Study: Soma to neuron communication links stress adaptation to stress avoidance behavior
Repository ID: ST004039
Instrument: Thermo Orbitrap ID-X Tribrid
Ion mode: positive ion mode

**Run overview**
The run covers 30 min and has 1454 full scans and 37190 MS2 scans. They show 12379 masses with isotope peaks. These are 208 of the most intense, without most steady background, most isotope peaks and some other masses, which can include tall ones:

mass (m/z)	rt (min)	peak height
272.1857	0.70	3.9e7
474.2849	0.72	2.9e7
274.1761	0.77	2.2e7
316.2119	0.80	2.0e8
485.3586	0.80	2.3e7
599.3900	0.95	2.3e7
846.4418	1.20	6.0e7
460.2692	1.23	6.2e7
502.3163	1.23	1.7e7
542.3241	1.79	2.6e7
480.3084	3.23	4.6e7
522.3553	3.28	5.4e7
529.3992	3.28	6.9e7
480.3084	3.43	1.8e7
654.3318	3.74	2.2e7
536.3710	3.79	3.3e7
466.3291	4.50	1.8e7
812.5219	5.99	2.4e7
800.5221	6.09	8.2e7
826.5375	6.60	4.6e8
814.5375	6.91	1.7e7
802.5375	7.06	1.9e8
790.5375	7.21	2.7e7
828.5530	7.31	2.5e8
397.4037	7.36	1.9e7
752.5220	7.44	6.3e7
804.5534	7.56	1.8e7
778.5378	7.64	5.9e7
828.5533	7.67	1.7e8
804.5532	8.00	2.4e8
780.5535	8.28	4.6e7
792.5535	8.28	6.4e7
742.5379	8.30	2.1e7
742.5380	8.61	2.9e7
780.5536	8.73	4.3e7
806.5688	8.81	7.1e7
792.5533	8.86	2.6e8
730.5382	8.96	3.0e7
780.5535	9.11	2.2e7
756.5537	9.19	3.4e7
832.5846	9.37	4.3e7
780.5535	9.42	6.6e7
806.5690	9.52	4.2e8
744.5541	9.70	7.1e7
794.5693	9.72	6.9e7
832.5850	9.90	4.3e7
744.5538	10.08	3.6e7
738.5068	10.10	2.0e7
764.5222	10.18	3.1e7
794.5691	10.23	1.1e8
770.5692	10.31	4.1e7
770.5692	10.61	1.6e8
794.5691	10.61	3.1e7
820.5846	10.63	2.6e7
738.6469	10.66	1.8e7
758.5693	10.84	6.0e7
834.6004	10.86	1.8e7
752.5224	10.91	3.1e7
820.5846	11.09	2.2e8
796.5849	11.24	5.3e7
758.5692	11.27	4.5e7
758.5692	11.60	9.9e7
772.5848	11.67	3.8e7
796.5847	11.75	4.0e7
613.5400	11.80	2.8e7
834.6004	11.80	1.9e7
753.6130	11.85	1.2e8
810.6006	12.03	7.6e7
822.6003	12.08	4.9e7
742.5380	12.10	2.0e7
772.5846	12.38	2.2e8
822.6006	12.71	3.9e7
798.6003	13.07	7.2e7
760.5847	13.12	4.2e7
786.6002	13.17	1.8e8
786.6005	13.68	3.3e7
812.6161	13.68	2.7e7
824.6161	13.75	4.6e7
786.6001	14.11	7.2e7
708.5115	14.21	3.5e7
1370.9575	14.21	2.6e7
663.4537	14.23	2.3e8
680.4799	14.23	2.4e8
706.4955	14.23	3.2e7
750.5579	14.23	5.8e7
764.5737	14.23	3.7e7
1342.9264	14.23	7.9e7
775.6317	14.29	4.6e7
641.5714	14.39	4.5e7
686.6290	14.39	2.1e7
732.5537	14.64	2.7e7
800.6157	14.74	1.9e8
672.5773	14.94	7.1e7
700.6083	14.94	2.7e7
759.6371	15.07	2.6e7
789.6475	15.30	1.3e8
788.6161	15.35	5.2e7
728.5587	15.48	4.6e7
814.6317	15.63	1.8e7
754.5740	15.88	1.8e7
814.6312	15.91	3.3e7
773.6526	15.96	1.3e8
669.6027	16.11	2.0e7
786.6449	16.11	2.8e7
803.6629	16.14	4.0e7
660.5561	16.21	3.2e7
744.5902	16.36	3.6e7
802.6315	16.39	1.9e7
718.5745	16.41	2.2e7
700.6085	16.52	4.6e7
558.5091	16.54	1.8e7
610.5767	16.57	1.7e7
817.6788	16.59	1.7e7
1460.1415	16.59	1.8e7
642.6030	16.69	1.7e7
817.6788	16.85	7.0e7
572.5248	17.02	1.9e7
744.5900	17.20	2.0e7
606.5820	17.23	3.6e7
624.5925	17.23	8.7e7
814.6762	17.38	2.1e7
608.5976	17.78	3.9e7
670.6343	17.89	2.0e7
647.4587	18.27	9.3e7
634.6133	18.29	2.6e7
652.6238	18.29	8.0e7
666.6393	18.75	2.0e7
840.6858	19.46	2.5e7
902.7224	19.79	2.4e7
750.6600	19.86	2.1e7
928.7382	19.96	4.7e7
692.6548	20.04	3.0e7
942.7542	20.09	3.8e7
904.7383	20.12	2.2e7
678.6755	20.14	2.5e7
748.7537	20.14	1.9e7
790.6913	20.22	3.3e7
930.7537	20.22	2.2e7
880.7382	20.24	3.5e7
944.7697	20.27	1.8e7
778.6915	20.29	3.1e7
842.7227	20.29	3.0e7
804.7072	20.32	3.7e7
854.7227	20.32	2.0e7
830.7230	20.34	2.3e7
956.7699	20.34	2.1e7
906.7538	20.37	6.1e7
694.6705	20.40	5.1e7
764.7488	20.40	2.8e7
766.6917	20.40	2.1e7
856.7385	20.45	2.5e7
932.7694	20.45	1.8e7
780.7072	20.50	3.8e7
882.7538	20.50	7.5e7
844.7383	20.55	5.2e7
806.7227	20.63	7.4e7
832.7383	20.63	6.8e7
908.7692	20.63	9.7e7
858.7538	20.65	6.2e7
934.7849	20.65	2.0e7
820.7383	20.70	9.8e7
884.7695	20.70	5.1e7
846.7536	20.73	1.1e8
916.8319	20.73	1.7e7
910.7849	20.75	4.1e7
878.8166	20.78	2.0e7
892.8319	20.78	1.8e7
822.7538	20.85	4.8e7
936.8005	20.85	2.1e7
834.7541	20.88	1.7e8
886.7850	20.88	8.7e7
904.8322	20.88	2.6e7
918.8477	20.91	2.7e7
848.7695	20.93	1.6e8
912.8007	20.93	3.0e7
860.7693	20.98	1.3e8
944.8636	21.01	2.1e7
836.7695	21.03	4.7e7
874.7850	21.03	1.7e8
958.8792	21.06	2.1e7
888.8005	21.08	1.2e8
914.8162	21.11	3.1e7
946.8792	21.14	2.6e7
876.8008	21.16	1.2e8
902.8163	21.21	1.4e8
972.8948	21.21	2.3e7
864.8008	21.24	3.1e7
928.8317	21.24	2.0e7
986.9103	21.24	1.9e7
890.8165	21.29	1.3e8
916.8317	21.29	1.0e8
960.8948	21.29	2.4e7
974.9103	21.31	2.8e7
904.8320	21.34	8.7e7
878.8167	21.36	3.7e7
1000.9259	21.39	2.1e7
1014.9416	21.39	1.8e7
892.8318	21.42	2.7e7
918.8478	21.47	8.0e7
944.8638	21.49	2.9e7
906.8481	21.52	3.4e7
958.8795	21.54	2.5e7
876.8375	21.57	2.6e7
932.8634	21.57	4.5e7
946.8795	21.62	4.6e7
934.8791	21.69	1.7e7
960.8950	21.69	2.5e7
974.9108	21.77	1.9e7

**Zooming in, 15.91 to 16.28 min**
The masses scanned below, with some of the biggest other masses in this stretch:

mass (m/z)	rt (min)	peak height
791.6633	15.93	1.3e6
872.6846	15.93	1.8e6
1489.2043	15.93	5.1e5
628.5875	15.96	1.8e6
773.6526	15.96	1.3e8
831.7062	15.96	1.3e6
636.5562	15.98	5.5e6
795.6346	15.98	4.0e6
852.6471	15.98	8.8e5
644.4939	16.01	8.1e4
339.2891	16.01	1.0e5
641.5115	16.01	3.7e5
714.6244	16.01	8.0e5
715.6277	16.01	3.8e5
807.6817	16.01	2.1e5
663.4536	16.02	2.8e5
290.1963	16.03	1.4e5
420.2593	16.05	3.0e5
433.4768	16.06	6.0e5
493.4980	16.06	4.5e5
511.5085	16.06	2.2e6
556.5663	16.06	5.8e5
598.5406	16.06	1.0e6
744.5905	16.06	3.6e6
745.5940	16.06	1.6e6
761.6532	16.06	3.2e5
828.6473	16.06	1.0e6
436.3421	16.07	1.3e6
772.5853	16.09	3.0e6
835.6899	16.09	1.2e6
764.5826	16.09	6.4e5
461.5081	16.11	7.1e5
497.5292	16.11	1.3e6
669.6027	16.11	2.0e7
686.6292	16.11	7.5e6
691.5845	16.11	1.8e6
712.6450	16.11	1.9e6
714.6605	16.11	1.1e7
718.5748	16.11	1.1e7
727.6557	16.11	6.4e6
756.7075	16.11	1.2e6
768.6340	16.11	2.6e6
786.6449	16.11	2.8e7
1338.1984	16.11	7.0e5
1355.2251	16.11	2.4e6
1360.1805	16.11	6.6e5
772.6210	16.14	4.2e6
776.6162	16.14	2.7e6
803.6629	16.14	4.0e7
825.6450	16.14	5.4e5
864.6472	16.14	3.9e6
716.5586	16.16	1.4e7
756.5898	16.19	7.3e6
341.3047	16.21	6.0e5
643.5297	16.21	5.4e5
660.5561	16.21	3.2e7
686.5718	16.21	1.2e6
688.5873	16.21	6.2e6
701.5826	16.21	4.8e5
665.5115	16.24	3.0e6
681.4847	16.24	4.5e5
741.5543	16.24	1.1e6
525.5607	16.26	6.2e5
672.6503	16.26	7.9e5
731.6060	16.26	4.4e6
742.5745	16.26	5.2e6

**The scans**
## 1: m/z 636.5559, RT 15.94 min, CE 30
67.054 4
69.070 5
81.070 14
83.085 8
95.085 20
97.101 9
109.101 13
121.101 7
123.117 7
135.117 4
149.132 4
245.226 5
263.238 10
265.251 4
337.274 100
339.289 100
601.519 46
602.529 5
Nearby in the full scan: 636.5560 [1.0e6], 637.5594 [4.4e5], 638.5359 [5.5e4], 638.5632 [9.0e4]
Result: Fragments are those of a diacylglycerol. Mass fits DG 18:1_18:2, C39H70O5, as [M+NH4]+.
Annotated peaks: 67.054 = C5H7+; 69.070 = C5H9+; 81.070 = C6H9+; 83.085 = C6H11+; 95.085 = C7H11+; 97.101 = C7H13+; 109.101 = C8H13+; 121.101 = C9H13+; 123.117 = C9H15+; 245.226 = C18H29+; 337.274 = C21H37O3+; 339.289 = C21H39O3+; 601.519 = C39H69O4+ (loss of H2O + NH3)

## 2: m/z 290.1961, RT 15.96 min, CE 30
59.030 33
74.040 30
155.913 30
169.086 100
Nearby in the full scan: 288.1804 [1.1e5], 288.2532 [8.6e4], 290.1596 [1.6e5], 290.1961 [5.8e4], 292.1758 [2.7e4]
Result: Ion formula probably C14H28NO5+. A better scan would help confirm this. Some main peaks are unassigned, so the spectrum may be mixed. The spectrum may be mixed.

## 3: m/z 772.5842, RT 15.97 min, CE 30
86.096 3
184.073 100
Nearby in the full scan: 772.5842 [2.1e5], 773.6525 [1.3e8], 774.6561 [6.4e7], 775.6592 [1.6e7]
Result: Ion C43H83NO8P+, likely [M+H]+ of C43H82NO8P; structure open.
Annotated peaks: 184.073 = C5H15NO4P+

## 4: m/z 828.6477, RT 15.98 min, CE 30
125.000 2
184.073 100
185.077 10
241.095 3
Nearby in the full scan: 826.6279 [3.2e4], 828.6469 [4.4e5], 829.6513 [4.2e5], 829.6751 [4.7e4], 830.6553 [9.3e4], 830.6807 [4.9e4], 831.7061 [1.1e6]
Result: Composition C47H91NO8P+; not identified further.
Annotated peaks: 184.073 = C5H15NO4P+

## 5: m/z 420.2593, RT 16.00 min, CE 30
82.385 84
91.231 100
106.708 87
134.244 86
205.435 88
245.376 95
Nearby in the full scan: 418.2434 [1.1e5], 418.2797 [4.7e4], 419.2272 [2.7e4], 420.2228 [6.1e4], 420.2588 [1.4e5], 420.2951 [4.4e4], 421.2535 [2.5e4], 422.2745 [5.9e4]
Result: Ion formula probably C20H38NO8+. A better scan would help confirm this. Some main peaks are unassigned, so the spectrum may be mixed.

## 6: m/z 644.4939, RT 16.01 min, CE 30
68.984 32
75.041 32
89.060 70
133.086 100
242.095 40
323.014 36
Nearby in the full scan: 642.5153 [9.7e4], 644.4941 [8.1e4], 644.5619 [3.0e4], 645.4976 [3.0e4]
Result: Ion formula probably C32H70NO11+.
Structure candidates for C32H66O11 [M+NH4]+, most likely first: 43% CCCCCCCCCCCCOCCOCCOCCOCCOCCOCCOCCOCCOCCOCCO; 57% other
Annotated peaks: 89.060 = C4H9O2+; 133.086 = C6H13O3+

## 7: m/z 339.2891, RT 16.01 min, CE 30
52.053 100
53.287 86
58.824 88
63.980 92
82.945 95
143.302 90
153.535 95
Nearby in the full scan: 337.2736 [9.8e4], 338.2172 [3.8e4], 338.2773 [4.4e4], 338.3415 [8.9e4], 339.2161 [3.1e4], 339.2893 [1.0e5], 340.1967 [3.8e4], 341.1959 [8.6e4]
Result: Ion formula probably C21H39O3+. May be an in-source fragment. Some main peaks are unassigned, so the spectrum may be mixed.

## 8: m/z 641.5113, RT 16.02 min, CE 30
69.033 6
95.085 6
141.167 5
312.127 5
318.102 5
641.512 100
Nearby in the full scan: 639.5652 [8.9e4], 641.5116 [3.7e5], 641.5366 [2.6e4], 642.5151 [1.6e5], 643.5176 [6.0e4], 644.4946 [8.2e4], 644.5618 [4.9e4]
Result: Comes out with scan 1, and the two masses fit one molecule, C39H70O5, as [M+NH4]+ there and [M+Na]+ here. That would make the ion C39H70NaO5+.

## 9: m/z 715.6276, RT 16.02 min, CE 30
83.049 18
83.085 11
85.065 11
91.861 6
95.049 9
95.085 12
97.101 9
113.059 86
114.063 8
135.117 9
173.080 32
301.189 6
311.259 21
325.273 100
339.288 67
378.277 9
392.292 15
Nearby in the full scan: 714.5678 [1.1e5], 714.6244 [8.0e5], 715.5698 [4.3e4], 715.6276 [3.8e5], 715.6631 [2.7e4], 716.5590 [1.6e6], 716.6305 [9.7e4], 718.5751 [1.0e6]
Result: Ion formula probably C42H84NO7+. The selected precursor is its M+1 isotope peak.

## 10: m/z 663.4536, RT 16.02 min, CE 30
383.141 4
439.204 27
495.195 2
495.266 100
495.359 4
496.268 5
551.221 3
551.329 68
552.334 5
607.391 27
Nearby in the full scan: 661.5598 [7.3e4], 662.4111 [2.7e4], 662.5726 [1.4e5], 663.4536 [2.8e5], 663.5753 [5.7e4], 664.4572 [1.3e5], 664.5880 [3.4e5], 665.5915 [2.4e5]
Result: Tris(2,4-di-tert-butylphenyl)phosphate, C42H63O4P, [M+H]+, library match (level 2). SMILES CC(C)(C)c1ccc(OP(=O)(Oc2ccc(C(C)(C)C)cc2C(C)(C)C)Oc2ccc(C(C)(C)C)cc2C(C)(C)C)c(C(C)(C)C)c1.
Annotated peaks: 495.266 = C30H40O4P+; 551.329 = C34H48O4P+; 607.391 = C38H56O4P+ (loss of C4H8)

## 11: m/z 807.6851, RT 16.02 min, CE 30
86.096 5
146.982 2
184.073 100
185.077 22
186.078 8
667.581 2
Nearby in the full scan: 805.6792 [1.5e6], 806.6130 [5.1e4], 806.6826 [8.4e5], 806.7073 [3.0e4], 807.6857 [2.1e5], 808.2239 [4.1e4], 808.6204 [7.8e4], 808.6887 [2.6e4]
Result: Ion formula probably C45H94N2O7P+. The selected precursor is its M+2 isotope peak.

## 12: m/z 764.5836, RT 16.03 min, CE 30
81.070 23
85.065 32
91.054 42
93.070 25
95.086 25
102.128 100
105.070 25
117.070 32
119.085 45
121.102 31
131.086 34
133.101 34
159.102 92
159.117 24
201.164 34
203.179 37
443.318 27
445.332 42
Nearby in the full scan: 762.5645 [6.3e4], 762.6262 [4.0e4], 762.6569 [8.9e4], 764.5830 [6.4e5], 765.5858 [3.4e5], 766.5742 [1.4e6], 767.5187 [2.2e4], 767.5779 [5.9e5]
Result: Composition C48H78NO6+; not identified further. Class: Glycerolipids.
Annotated peaks: 81.070 = C6H9+; 85.065 = C5H9O+; 91.054 = C7H7+; 93.070 = C7H9+; 95.086 = C7H11+; 105.070 = C8H9+; 117.070 = C9H9+; 119.085 = C9H11+; 121.102 = C9H13+; 131.086 = C10H11+; 133.101 = C10H13+; 159.102 = C8H15O3+; 159.117 = C12H15+; 201.164 = C15H21+; 203.179 = C15H23+; 443.318 = C31H41NO+•; 445.332 = C31H43NO+•

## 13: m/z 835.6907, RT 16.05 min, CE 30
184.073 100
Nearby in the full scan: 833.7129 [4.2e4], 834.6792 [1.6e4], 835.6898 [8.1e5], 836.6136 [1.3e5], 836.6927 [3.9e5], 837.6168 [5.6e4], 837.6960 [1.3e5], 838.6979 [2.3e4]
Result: Composition C46H96N2O8P+; not identified further.
Annotated peaks: 184.073 = C5H15NO4P+

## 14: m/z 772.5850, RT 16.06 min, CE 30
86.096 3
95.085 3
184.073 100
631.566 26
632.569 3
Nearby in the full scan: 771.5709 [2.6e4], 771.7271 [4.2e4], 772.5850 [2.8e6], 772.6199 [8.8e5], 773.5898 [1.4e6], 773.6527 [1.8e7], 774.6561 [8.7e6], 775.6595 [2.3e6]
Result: Composition C43H83NO8P+; not identified further.
Annotated peaks: 184.073 = C5H15NO4P+; 631.566 = C41H75O4+

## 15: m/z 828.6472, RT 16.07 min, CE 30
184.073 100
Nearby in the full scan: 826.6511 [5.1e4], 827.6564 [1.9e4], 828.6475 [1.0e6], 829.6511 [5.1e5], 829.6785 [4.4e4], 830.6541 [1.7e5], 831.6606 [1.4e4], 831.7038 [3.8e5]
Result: Ion formula probably C47H91NO8P+.
Annotated peaks: 184.073 = C5H15NO4P+

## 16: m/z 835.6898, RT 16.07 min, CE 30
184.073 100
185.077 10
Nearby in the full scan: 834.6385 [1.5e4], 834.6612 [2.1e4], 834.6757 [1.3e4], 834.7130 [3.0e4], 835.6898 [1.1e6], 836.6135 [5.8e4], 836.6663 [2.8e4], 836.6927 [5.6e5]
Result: Composition C46H96N2O8P+; not identified further.
Annotated peaks: 184.073 = C5H15NO4P+

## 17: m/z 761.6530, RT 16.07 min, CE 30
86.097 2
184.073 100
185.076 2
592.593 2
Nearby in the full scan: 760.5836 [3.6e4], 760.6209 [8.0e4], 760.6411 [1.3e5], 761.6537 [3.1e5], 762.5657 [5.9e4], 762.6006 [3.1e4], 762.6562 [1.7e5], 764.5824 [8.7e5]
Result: [M+H]+ of SM 38:0;O2, C43H89N2O6P (rule-based lipid annotation). Sum composition; the individual chains are not resolved.
Annotated peaks: 184.073 = C5H15NO4P+

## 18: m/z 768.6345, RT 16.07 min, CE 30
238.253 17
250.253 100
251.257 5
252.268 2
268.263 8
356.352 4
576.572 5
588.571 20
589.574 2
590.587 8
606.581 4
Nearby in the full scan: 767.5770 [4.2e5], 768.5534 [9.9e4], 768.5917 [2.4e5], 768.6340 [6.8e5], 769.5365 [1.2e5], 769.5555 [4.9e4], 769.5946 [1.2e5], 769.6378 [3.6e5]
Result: Ion C45H86NO8+, likely [M+H]+ of C45H85NO8; structure open.
Annotated peaks: 238.253 = C16H32N+; 250.253 = C17H32N+; 268.263 = C17H34NO+; 576.572 = C38H74NO2+; 588.571 = C39H74NO2+; 590.587 = C39H76NO2+; 606.581 = C39H76NO3+

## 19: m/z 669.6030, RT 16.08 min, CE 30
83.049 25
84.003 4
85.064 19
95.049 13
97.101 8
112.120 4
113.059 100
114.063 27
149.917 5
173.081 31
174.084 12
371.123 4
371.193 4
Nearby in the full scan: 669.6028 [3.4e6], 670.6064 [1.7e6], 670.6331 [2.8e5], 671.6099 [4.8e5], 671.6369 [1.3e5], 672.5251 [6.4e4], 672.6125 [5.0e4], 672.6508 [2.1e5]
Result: Ion C41H81O6+, likely [M+H]+ of C41H80O6; structure open.
Annotated peaks: 83.049 = C5H7O+; 85.064 = C5H9O+; 95.049 = C6H7O+; 97.101 = C7H13+; 113.059 = C6H9O2+; 173.081 = C8H13O4+

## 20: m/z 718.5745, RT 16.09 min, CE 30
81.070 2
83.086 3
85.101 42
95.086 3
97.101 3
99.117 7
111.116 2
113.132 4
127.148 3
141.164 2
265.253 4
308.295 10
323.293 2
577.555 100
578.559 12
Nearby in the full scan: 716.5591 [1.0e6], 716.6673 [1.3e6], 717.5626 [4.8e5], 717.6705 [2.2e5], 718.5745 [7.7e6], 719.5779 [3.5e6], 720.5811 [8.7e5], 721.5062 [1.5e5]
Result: Composition C40H81NO7P+; not identified further.
Annotated peaks: 85.101 = C6H13+; 99.117 = C7H15+; 113.132 = C8H17+; 265.253 = C18H33O+; 308.295 = C20H38NO+; 577.555 = C38H73O3+

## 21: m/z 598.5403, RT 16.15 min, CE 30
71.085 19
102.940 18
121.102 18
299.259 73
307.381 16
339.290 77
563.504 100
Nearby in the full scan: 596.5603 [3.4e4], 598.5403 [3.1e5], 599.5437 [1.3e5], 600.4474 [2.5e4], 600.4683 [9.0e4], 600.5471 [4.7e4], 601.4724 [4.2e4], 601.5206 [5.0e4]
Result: Lipid: DG 15:0_18:1 (C36H68O5, [M+NH4]+).
Annotated peaks: 71.085 = C5H11+; 121.102 = C9H13+; 563.504 = C36H67O4+ (loss of H2O + NH3)

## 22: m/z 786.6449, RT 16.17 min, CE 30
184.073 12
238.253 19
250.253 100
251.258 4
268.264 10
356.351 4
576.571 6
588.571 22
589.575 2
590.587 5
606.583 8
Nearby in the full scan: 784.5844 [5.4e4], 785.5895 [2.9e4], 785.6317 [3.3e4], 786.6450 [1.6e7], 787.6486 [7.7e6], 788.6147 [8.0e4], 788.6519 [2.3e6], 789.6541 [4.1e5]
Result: [M+H]+ of HexCer 39:1;O3, C45H87NO9.
Annotated peaks: 238.253 = C16H32N+; 250.253 = C17H32N+; 268.264 = C17H34NO+; 576.571 = C38H74NO2+; 588.571 = C39H74NO2+; 590.587 = C39H76NO2+; 606.583 = C39H76NO3+

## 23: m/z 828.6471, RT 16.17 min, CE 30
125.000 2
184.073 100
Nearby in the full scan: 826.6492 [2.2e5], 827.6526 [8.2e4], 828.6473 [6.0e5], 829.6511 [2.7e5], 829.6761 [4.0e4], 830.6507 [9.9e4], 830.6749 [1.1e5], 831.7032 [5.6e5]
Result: Ion C47H91NO8P+, likely [M+H]+ of C47H90NO8P; structure open.
Annotated peaks: 184.073 = C5H15NO4P+

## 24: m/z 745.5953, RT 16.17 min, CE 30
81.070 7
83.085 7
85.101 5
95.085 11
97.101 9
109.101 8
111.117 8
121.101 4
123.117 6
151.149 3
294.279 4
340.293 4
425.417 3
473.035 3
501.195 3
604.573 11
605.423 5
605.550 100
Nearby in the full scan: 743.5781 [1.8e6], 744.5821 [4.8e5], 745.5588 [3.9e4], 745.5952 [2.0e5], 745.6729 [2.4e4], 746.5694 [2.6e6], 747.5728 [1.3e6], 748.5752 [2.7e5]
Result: Fragments with one fitting formula: 123.117 C9H15+, 109.101 C8H13+, 97.101 C7H13+, 95.085 C7H11+, 85.101 C6H13+, 83.085 C6H11+, 81.070 C6H9+. No confident formula. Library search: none.

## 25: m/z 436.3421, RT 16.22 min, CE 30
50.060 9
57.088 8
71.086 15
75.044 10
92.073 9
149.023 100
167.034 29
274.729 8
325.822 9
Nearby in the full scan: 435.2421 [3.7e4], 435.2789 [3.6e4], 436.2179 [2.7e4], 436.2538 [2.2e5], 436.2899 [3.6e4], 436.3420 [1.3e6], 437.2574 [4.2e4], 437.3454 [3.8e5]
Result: Ion C26H46NO4+, likely [M+NH4]+ of C26H42O4; structure open.
Structure candidates for C26H42O4 [M+NH4]+, most likely first: 11% Dinonyl phthalate, CCCCCCCCCOC(=O)c1ccccc1C(=O)OCCCCCCCCC; 5% Octyl decyl phthalate, CCCCCCCCCCOC(=O)c1ccccc1C(=O)OCCCCCCCC; 4% 1-O-heptyl 2-O-undecyl benzene-1,2-dicarboxylate, CCCCCCCCCCCOC(=O)c1ccccc1C(=O)OCCCCCCC; 3% bis(2-ethylheptyl) benzene-1,2-dicarboxylate, CCCCCC(CC)COC(=O)c1ccccc1C(=O)OCC(CC)CCCCC; 77% other
Annotated peaks: 71.086 = C5H11+; 75.044 = C3H7O2+; 149.023 = C8H5O3+; 167.034 = C8H7O4+

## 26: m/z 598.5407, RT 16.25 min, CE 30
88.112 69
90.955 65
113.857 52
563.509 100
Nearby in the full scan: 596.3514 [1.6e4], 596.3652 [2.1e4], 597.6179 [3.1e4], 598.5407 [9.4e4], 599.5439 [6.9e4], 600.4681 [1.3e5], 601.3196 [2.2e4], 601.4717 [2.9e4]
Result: Ion formula probably C36H72NO5+. A better scan would help confirm this.

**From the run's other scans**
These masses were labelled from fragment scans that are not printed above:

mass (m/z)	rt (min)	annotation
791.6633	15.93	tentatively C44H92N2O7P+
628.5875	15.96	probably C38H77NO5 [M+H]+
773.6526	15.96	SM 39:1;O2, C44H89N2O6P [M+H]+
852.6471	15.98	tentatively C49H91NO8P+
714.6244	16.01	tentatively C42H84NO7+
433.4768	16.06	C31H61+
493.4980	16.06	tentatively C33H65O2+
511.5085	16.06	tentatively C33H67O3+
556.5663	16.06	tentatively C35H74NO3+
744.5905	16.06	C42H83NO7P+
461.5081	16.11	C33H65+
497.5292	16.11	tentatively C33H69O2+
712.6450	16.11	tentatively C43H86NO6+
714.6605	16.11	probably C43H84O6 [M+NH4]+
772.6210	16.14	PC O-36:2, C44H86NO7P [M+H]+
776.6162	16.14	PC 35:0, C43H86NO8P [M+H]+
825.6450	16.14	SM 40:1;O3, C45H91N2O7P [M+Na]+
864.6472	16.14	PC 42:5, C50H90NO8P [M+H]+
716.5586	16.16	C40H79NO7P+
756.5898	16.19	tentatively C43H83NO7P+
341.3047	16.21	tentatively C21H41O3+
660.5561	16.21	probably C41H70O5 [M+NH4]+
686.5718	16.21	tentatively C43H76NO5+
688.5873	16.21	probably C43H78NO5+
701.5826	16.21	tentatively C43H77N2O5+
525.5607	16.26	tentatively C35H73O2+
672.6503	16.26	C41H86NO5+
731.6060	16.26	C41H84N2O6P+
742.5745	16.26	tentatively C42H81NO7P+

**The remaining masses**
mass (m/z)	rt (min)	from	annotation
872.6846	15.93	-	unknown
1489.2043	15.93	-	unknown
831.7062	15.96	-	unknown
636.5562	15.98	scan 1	DG 18:1_18:2, C39H70O5 [M+NH4]+
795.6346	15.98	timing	probably [M+Na]+ of the molecule that gives 773.6526 (SM 39:1;O2)
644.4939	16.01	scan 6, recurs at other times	tentatively C32H70NO11+ (perhaps background, or a peak's tail)
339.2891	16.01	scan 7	tentatively C21H39O3+ (the spectrum may be mixed)
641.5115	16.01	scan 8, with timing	probably [M+Na]+ of the molecule that gives 636.5562 (DG 18:1_18:2)
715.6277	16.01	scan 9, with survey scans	probably an isotope peak of 714.6244
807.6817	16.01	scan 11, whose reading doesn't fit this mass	unknown
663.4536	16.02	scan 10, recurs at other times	putatively Tris(2,4-di-tert-butylphenyl)phosphate, C42H63O4P [M+H]+, usually a lab contaminant (perhaps background, or a peak's tail)
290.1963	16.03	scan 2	tentatively C14H28NO5+ (the spectrum may be mixed)
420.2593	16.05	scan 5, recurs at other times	tentatively C20H38NO8+ (the spectrum may be mixed) (perhaps background, or a peak's tail)
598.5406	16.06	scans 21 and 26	DG 15:0_18:1, C36H68O5 [M+NH4]+
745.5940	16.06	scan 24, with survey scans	probably an isotope peak of 744.5905
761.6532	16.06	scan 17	SM 38:0;O2, C43H89N2O6P [M+H]+
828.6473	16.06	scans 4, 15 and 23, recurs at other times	probably C47H90NO8P [M+H]+ (perhaps background, or a peak's tail)
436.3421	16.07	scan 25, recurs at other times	probably C26H42O4 [M+NH4]+ (perhaps background, or a peak's tail)
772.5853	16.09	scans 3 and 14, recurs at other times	probably C43H82NO8P [M+H]+ (perhaps background, or a peak's tail)
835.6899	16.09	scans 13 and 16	C46H96N2O8P+
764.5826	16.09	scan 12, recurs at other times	C48H78NO6+ (perhaps background, or a peak's tail)
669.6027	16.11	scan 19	probably C41H80O6 [M+H]+
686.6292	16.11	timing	probably [M+NH4]+ of the molecule that gives 669.6027 (C41H80O6)
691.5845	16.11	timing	probably [M+Na]+ of the molecule that gives 669.6027 (C41H80O6)
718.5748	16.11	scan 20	C40H81NO7P+
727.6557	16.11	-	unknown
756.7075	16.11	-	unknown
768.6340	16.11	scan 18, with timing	probably [M+H-H2O]+ of the molecule that gives 786.6449 (HexCer 39:1;O3)
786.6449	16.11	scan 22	HexCer 39:1;O3, C45H87NO9 [M+H]+
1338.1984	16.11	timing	probably [2M+H]+ of the molecule that gives 669.6027 (C41H80O6)
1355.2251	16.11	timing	probably [2M+NH4]+ of the molecule that gives 669.6027 (C41H80O6)
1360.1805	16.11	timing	probably [2M+Na]+ of the molecule that gives 669.6027 (C41H80O6)
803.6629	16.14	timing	probably [M+H]+ of the molecule that gives 825.6450 (SM 40:1;O3)
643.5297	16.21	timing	probably [M+H]+ of the molecule that gives 660.5561 (C41H70O5)
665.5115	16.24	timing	probably [M+Na]+ of the molecule that gives 660.5561 (C41H70O5)
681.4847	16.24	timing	probably [M+K]+ of the molecule that gives 660.5561 (C41H70O5)
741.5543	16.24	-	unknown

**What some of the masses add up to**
- At 15.96 min, 2 masses probably come from one molecule, SM 39:1;O2 (C44H89N2O6P): 773.6526 [M+H]+ and 795.6346 [M+Na]+.
- At 15.98 min, 2 masses probably come from one molecule, DG 18:1_18:2 (C39H70O5): 636.5562 [M+NH4]+ and 641.5115 [M+Na]+.
- At 16.11 min, 2 masses probably come from one molecule, HexCer 39:1;O3 (C45H87NO9): 786.6449 [M+H]+ and 768.6340 [M+H-H2O]+.
- At 16.11 min, 6 masses probably come from one molecule, C41H80O6: 669.6027 [M+H]+, 691.5845 [M+Na]+, 686.6292 [M+NH4]+, 1338.1984 [2M+H]+, 1360.1805 [2M+Na]+ and 1355.2251 [2M+NH4]+.
- At 16.14 min, 2 masses probably come from one molecule, SM 40:1;O3 (C45H91N2O7P): 825.6450 [M+Na]+ and 803.6629 [M+H]+.
- At 16.21 min, 4 masses probably come from one molecule, C41H70O5: 660.5561 [M+NH4]+, 643.5297 [M+H]+, 665.5115 [M+Na]+ and 681.4847 [M+K]+.